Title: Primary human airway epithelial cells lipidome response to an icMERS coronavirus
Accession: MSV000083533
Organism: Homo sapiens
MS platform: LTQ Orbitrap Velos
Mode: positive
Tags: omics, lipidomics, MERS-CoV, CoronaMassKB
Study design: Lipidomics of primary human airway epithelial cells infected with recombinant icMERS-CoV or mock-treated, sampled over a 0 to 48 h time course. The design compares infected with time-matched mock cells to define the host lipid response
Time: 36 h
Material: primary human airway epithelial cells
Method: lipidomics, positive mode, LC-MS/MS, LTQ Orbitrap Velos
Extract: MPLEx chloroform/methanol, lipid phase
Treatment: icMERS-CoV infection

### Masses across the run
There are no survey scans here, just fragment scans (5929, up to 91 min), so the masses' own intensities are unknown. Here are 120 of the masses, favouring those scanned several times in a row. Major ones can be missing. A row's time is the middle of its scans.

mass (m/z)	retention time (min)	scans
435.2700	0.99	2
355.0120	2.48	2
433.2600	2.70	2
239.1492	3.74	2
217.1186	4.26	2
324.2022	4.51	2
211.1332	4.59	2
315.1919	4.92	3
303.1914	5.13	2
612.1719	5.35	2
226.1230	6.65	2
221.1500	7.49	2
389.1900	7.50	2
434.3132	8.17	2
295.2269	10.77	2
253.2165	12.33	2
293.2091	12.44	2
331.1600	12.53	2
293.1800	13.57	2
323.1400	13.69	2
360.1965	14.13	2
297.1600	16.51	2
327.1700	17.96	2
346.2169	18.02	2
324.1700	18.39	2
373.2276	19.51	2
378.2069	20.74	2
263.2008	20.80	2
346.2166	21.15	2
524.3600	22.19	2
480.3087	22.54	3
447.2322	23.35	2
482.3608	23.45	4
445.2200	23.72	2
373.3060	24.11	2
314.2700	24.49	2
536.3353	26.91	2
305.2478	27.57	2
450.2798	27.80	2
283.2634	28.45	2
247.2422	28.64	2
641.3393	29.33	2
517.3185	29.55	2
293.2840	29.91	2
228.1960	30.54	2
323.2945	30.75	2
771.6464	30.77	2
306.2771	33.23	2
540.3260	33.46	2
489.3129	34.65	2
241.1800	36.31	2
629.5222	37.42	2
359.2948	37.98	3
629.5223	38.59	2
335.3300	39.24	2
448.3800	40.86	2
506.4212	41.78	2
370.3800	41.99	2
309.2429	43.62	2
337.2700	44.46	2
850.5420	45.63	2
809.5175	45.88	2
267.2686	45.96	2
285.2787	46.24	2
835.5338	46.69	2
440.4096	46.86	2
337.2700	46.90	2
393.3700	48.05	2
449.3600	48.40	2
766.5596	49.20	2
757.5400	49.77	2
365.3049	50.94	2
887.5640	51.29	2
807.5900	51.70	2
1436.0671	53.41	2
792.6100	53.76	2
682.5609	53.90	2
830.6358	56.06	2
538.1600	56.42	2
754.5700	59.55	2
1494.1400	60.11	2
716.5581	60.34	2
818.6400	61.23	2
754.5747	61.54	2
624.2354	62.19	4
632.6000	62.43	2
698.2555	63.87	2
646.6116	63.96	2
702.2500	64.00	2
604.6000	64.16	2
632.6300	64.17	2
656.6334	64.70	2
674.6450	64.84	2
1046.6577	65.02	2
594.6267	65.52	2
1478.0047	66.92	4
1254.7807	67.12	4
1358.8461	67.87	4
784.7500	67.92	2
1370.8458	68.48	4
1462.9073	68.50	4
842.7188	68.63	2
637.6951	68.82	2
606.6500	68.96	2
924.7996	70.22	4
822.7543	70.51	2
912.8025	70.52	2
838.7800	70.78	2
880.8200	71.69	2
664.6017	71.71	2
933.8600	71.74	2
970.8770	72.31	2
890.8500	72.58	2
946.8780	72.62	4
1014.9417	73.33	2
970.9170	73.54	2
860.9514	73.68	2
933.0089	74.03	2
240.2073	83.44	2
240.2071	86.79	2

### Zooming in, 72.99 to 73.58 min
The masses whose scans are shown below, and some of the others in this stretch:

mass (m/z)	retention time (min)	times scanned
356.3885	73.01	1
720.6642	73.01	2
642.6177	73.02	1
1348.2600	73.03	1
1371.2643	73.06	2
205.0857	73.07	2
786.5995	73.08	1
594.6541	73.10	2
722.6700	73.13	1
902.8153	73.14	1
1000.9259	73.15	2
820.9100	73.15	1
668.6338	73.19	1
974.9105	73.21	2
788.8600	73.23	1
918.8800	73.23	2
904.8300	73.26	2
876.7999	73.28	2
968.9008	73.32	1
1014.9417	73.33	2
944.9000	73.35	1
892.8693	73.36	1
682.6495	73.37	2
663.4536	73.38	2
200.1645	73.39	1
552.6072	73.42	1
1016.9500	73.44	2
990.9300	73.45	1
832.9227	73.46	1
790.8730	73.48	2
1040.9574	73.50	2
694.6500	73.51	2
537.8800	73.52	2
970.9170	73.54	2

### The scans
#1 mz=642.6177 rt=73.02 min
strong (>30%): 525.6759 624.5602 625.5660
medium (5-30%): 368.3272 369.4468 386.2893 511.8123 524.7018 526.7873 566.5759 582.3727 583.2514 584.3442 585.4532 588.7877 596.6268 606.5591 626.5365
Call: Tentative composition C43H80NO2+.

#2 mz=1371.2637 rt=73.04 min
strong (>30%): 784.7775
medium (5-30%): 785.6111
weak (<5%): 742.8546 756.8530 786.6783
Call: Tentative composition C94H164NO4+. Another ion of the same compound would help confirm this. Much of the strong signal is not assigned to this ion.

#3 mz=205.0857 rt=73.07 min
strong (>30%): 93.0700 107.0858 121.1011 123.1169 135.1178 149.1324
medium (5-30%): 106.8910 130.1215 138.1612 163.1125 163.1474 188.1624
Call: Tentative composition C12H13O3+. The call may need more than this one scan.

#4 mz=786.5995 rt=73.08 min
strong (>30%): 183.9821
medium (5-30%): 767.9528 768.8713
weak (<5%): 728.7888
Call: Tentative composition C44H85NO8P+. Much of the strong signal is not assigned to this ion.

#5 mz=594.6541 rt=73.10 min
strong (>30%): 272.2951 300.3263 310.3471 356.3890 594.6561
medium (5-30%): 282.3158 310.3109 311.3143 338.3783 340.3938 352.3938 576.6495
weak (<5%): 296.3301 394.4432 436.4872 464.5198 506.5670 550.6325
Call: Ion formula C40H84NO+; adduct and structure open.
Annotated peaks: 272.2951 C17H38NO+; 282.3158 C19H40N+; 300.3263 C19H42NO+; 310.3471 C21H44N+; 338.3783 C23H48N+; 340.3938 C23H50N+; 352.3938 C24H50N+; 356.3890 C23H50NO+; 394.4432 C27H56N+; 436.4872 C30H62N+; 464.5198 C32H66N+; 506.5670 C35H72N+ (loss of C5H12O); 594.6561 C40H84NO+ precursor

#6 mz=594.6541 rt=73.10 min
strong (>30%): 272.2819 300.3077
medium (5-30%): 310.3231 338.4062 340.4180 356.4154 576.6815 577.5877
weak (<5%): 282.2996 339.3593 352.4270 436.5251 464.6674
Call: Ion formula C40H84NO+; adduct and structure open. A better scan would help confirm this. Much of the strong signal is not assigned to this ion.

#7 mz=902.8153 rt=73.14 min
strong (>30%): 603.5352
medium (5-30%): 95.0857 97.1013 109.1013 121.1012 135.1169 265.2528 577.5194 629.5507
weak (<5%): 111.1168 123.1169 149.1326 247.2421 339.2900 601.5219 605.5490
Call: [M+NH4]+ of TG 54:3, C57H104O6 (rule-based lipid annotation).
Annotated peaks: 95.0857 C7H11+; 97.1013 C7H13+; 109.1013 C8H13+; 121.1012 C9H13+; 135.1169 C10H15+; 247.2421 C18H31+; 265.2528 C18H33O+; 339.2900 C21H39O3+; 577.5194 C37H69O4+; 603.5352 C39H71O4+; 629.5507 C41H73O4+

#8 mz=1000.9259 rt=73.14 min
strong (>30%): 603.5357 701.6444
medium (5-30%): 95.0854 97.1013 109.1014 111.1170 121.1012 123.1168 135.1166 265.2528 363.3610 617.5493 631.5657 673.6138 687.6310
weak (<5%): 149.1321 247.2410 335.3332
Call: [M+NH4]+ of TG 61:3, C64H118O6 (rule-based lipid annotation).
Annotated peaks: 95.0854 C7H11+; 97.1013 C7H13+; 109.1014 C8H13+; 111.1170 C8H15+; 121.1012 C9H13+; 123.1168 C9H15+; 135.1166 C10H15+; 149.1321 C11H17+; 247.2410 C18H31+; 265.2528 C18H33O+; 363.3610 C25H47O+; 603.5357 C39H71O4+; 617.5493 C40H73O4+; 631.5657 C41H75O4+; 673.6138 C44H81O4+; 687.6310 C45H83O4+; 701.6444 C46H85O4+

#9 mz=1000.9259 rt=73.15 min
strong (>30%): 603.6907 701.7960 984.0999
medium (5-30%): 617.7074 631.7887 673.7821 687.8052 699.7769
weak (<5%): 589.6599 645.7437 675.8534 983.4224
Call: Tentative composition C64H122NO6+.

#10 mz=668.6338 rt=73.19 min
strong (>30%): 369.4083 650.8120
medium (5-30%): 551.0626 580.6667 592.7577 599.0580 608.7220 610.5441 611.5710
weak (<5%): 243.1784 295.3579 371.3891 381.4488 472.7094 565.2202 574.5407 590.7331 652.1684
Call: Tentative composition C45H82NO2+.
Annotated peaks: 369.4083 C25H53O+; 371.3891 C24H51O2+

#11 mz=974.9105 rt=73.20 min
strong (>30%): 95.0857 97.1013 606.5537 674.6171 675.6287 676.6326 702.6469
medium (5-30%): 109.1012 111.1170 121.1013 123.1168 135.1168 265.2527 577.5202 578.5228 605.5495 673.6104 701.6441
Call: triacylglycerol; TG 59:2; C62H116O6; [M+NH4]+. Sum composition; the individual chains are not resolved.
Annotated peaks: 95.0857 C7H11+; 97.1013 C7H13+; 109.1012 C8H13+; 111.1170 C8H15+; 121.1013 C9H13+; 123.1168 C9H15+; 135.1168 C10H15+; 265.2527 C18H33O+; 577.5202 C37H69O4+; 605.5495 C39H73O4+; 673.6104 C44H81O4+; 675.6287 C44H83O4+; 701.6441 C46H85O4+

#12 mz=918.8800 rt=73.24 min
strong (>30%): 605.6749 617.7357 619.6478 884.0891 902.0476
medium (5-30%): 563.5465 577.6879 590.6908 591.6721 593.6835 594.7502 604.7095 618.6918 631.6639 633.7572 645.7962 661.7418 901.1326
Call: Tentative composition C59H116NO5+. A better scan would help confirm this.

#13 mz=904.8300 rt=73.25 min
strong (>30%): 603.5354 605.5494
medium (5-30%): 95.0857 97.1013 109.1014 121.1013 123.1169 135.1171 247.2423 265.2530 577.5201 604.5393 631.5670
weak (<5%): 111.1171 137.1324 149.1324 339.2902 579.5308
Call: [M+NH4]+ of TG 54:2, C57H106O6 (rule-based lipid annotation).
Annotated peaks: 95.0857 C7H11+; 97.1013 C7H13+; 109.1014 C8H13+; 111.1171 C8H15+; 121.1013 C9H13+; 123.1169 C9H15+; 135.1171 C10H15+; 247.2423 C18H31+; 265.2530 C18H33O+; 577.5201 C37H69O4+; 603.5354 C39H71O4+; 605.5494 C39H73O4+; 631.5670 C41H75O4+

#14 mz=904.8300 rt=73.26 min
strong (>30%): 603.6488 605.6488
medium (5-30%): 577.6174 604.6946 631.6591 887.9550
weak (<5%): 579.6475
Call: Tentative composition C57H110NO6+. A better scan would help confirm this.
Annotated peaks: 579.6475 C40H83O+

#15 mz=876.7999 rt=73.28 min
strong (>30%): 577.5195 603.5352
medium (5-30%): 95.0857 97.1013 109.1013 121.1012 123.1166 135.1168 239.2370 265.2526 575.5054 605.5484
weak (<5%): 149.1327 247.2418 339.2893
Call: triacylglycerol; TG 52:2; C55H102O6; [M+NH4]+.
Annotated peaks: 95.0857 C7H11+; 97.1013 C7H13+; 109.1013 C8H13+; 121.1012 C9H13+; 123.1166 C9H15+; 135.1168 C10H15+; 239.2370 C16H31O+; 265.2526 C18H33O+; 575.5054 C37H67O4+; 577.5195 C37H69O4+; 603.5352 C39H71O4+; 605.5484 C39H73O4+

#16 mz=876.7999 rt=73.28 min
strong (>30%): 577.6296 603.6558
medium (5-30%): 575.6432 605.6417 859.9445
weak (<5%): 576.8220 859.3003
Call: Tentative composition C55H106NO6+.
Annotated peaks: 577.6296 C40H81O+

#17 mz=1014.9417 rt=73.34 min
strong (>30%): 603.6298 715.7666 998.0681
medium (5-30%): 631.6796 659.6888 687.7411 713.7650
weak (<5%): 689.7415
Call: Tentative composition C65H124NO6+.
Annotated peaks: 631.6796 C44H87O+; 687.7411 C48H95O+; 715.7666 C50H99O+

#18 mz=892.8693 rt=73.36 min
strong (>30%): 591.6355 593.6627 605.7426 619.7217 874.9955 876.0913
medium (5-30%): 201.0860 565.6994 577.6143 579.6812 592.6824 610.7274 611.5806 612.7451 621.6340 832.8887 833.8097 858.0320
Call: Tentative composition C57H114NO5+.

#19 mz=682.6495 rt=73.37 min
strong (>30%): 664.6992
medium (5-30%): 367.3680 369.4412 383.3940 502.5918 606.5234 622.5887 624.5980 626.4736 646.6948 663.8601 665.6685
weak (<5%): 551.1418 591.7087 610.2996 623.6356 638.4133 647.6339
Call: Likely inorganic or metal-containing ion.

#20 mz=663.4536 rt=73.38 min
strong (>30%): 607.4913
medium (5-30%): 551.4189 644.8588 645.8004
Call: Ion formula C42H64O4P+; adduct and structure open. A better scan would help confirm this.

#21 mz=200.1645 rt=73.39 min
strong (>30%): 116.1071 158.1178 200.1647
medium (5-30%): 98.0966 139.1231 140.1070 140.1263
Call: Likely formula C11H21NO2 ([M+H]+, ion C11H22NO2+).
Annotated peaks: 98.0966 C6H12N+; 116.1071 C6H14NO+ (loss of C5H8O); 140.1070 C8H14NO+ (loss of C3H8O); 158.1178 C8H16NO2+ (loss of C3H6); 200.1647 C11H22NO2+ precursor

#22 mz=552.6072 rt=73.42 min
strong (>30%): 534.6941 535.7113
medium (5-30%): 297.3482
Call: Tentative composition C37H78NO+.

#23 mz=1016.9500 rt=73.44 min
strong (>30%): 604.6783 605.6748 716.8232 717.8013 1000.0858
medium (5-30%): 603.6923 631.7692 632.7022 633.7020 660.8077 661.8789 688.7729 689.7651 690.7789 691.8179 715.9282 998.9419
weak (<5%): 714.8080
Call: Tentative composition C65H124NO6+. The selected precursor is its M+2 isotope peak.

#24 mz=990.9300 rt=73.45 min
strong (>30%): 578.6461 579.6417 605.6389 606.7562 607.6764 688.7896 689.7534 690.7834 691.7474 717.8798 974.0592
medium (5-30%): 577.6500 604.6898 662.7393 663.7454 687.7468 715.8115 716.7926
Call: Tentative composition C63H122NO6+. The selected precursor is its M+2 isotope peak.

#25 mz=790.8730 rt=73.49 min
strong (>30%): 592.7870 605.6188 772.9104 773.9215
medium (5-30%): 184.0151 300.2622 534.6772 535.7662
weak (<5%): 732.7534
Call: Tentative composition C54H112NO+. A better scan would help confirm this.

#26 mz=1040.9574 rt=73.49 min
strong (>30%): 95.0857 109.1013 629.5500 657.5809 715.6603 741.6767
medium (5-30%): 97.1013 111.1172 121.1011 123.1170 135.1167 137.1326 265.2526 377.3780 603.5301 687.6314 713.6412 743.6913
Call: Likely formula C67H122O6 ([M+NH4]+, ion C67H126NO6+). Likely class: Glycerolipids.
Annotated peaks: 95.0857 C7H11+; 97.1013 C7H13+; 109.1013 C8H13+; 111.1172 C8H15+; 121.1011 C9H13+; 123.1170 C9H15+; 135.1167 C10H15+; 137.1326 C10H17+; 265.2526 C18H33O+; 377.3780 C26H49O+; 629.5500 C41H73O4+; 657.5809 C43H77O4+; 687.6314 C45H83O4+; 713.6412 C47H85O4+; 715.6603 C47H87O4+; 741.6767 C49H89O4+; 743.6913 C49H91O4+

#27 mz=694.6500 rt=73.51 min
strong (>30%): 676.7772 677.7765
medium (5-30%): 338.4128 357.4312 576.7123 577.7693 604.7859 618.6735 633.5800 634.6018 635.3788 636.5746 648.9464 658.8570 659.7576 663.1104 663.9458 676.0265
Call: Tentative composition C47H84NO2+. A better scan would help confirm this.

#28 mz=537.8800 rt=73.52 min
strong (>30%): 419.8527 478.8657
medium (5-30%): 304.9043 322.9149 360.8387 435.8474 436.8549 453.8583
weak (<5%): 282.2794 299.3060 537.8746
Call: Likely inorganic or metal-containing ion.

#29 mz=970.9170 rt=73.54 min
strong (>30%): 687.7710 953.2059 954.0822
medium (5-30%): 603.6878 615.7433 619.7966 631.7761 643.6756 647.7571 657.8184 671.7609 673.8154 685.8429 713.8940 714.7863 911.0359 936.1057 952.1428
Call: Tentative composition C63H120NO5+.

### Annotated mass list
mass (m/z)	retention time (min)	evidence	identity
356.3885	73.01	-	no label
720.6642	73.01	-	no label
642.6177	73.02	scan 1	tentatively C43H80NO2+
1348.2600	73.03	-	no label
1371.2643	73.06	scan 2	tentatively C94H164NO4+ (the spectrum may be mixed)
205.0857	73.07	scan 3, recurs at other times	tentatively C12H13O3+ (perhaps background, or a peak's tail)
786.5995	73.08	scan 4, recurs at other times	tentatively C44H85NO8P+ (the spectrum may be mixed) (perhaps background, or a peak's tail)
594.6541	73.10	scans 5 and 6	C40H84NO+
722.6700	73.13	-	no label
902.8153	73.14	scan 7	TG 54:3, C57H104O6 [M+NH4]+
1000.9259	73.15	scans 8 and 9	TG 61:3, C64H118O6 [M+NH4]+
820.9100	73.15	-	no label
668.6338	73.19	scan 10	tentatively C45H82NO2+
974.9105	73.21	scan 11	TG 59:2, C62H116O6 [M+NH4]+
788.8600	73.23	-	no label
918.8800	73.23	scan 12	tentatively C59H116NO5+
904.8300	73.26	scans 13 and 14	TG 54:2, C57H106O6 [M+NH4]+
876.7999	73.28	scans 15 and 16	TG 52:2, C55H102O6 [M+NH4]+
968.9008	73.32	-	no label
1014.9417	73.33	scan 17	tentatively C65H124NO6+
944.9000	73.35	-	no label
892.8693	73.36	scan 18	tentatively C57H114NO5+
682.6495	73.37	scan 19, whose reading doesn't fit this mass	no label
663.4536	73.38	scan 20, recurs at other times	probably C42H64O4P+ (perhaps background, or a peak's tail)
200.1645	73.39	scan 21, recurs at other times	probably C11H21NO2 [M+H]+ (perhaps background, or a peak's tail)
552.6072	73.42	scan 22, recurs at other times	tentatively C37H78NO+ (perhaps background, or a peak's tail)
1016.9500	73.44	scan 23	perhaps an isotope peak of C65H124NO6+
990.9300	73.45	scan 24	perhaps an isotope peak of C63H122NO6+
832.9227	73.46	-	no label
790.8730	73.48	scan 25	tentatively C54H112NO+
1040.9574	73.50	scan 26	probably C67H122O6 [M+NH4]+
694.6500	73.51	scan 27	tentatively C47H84NO2+
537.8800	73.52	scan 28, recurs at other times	probably an inorganic or metal-containing ion (perhaps background, or a peak's tail)
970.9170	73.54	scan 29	tentatively C63H120NO5+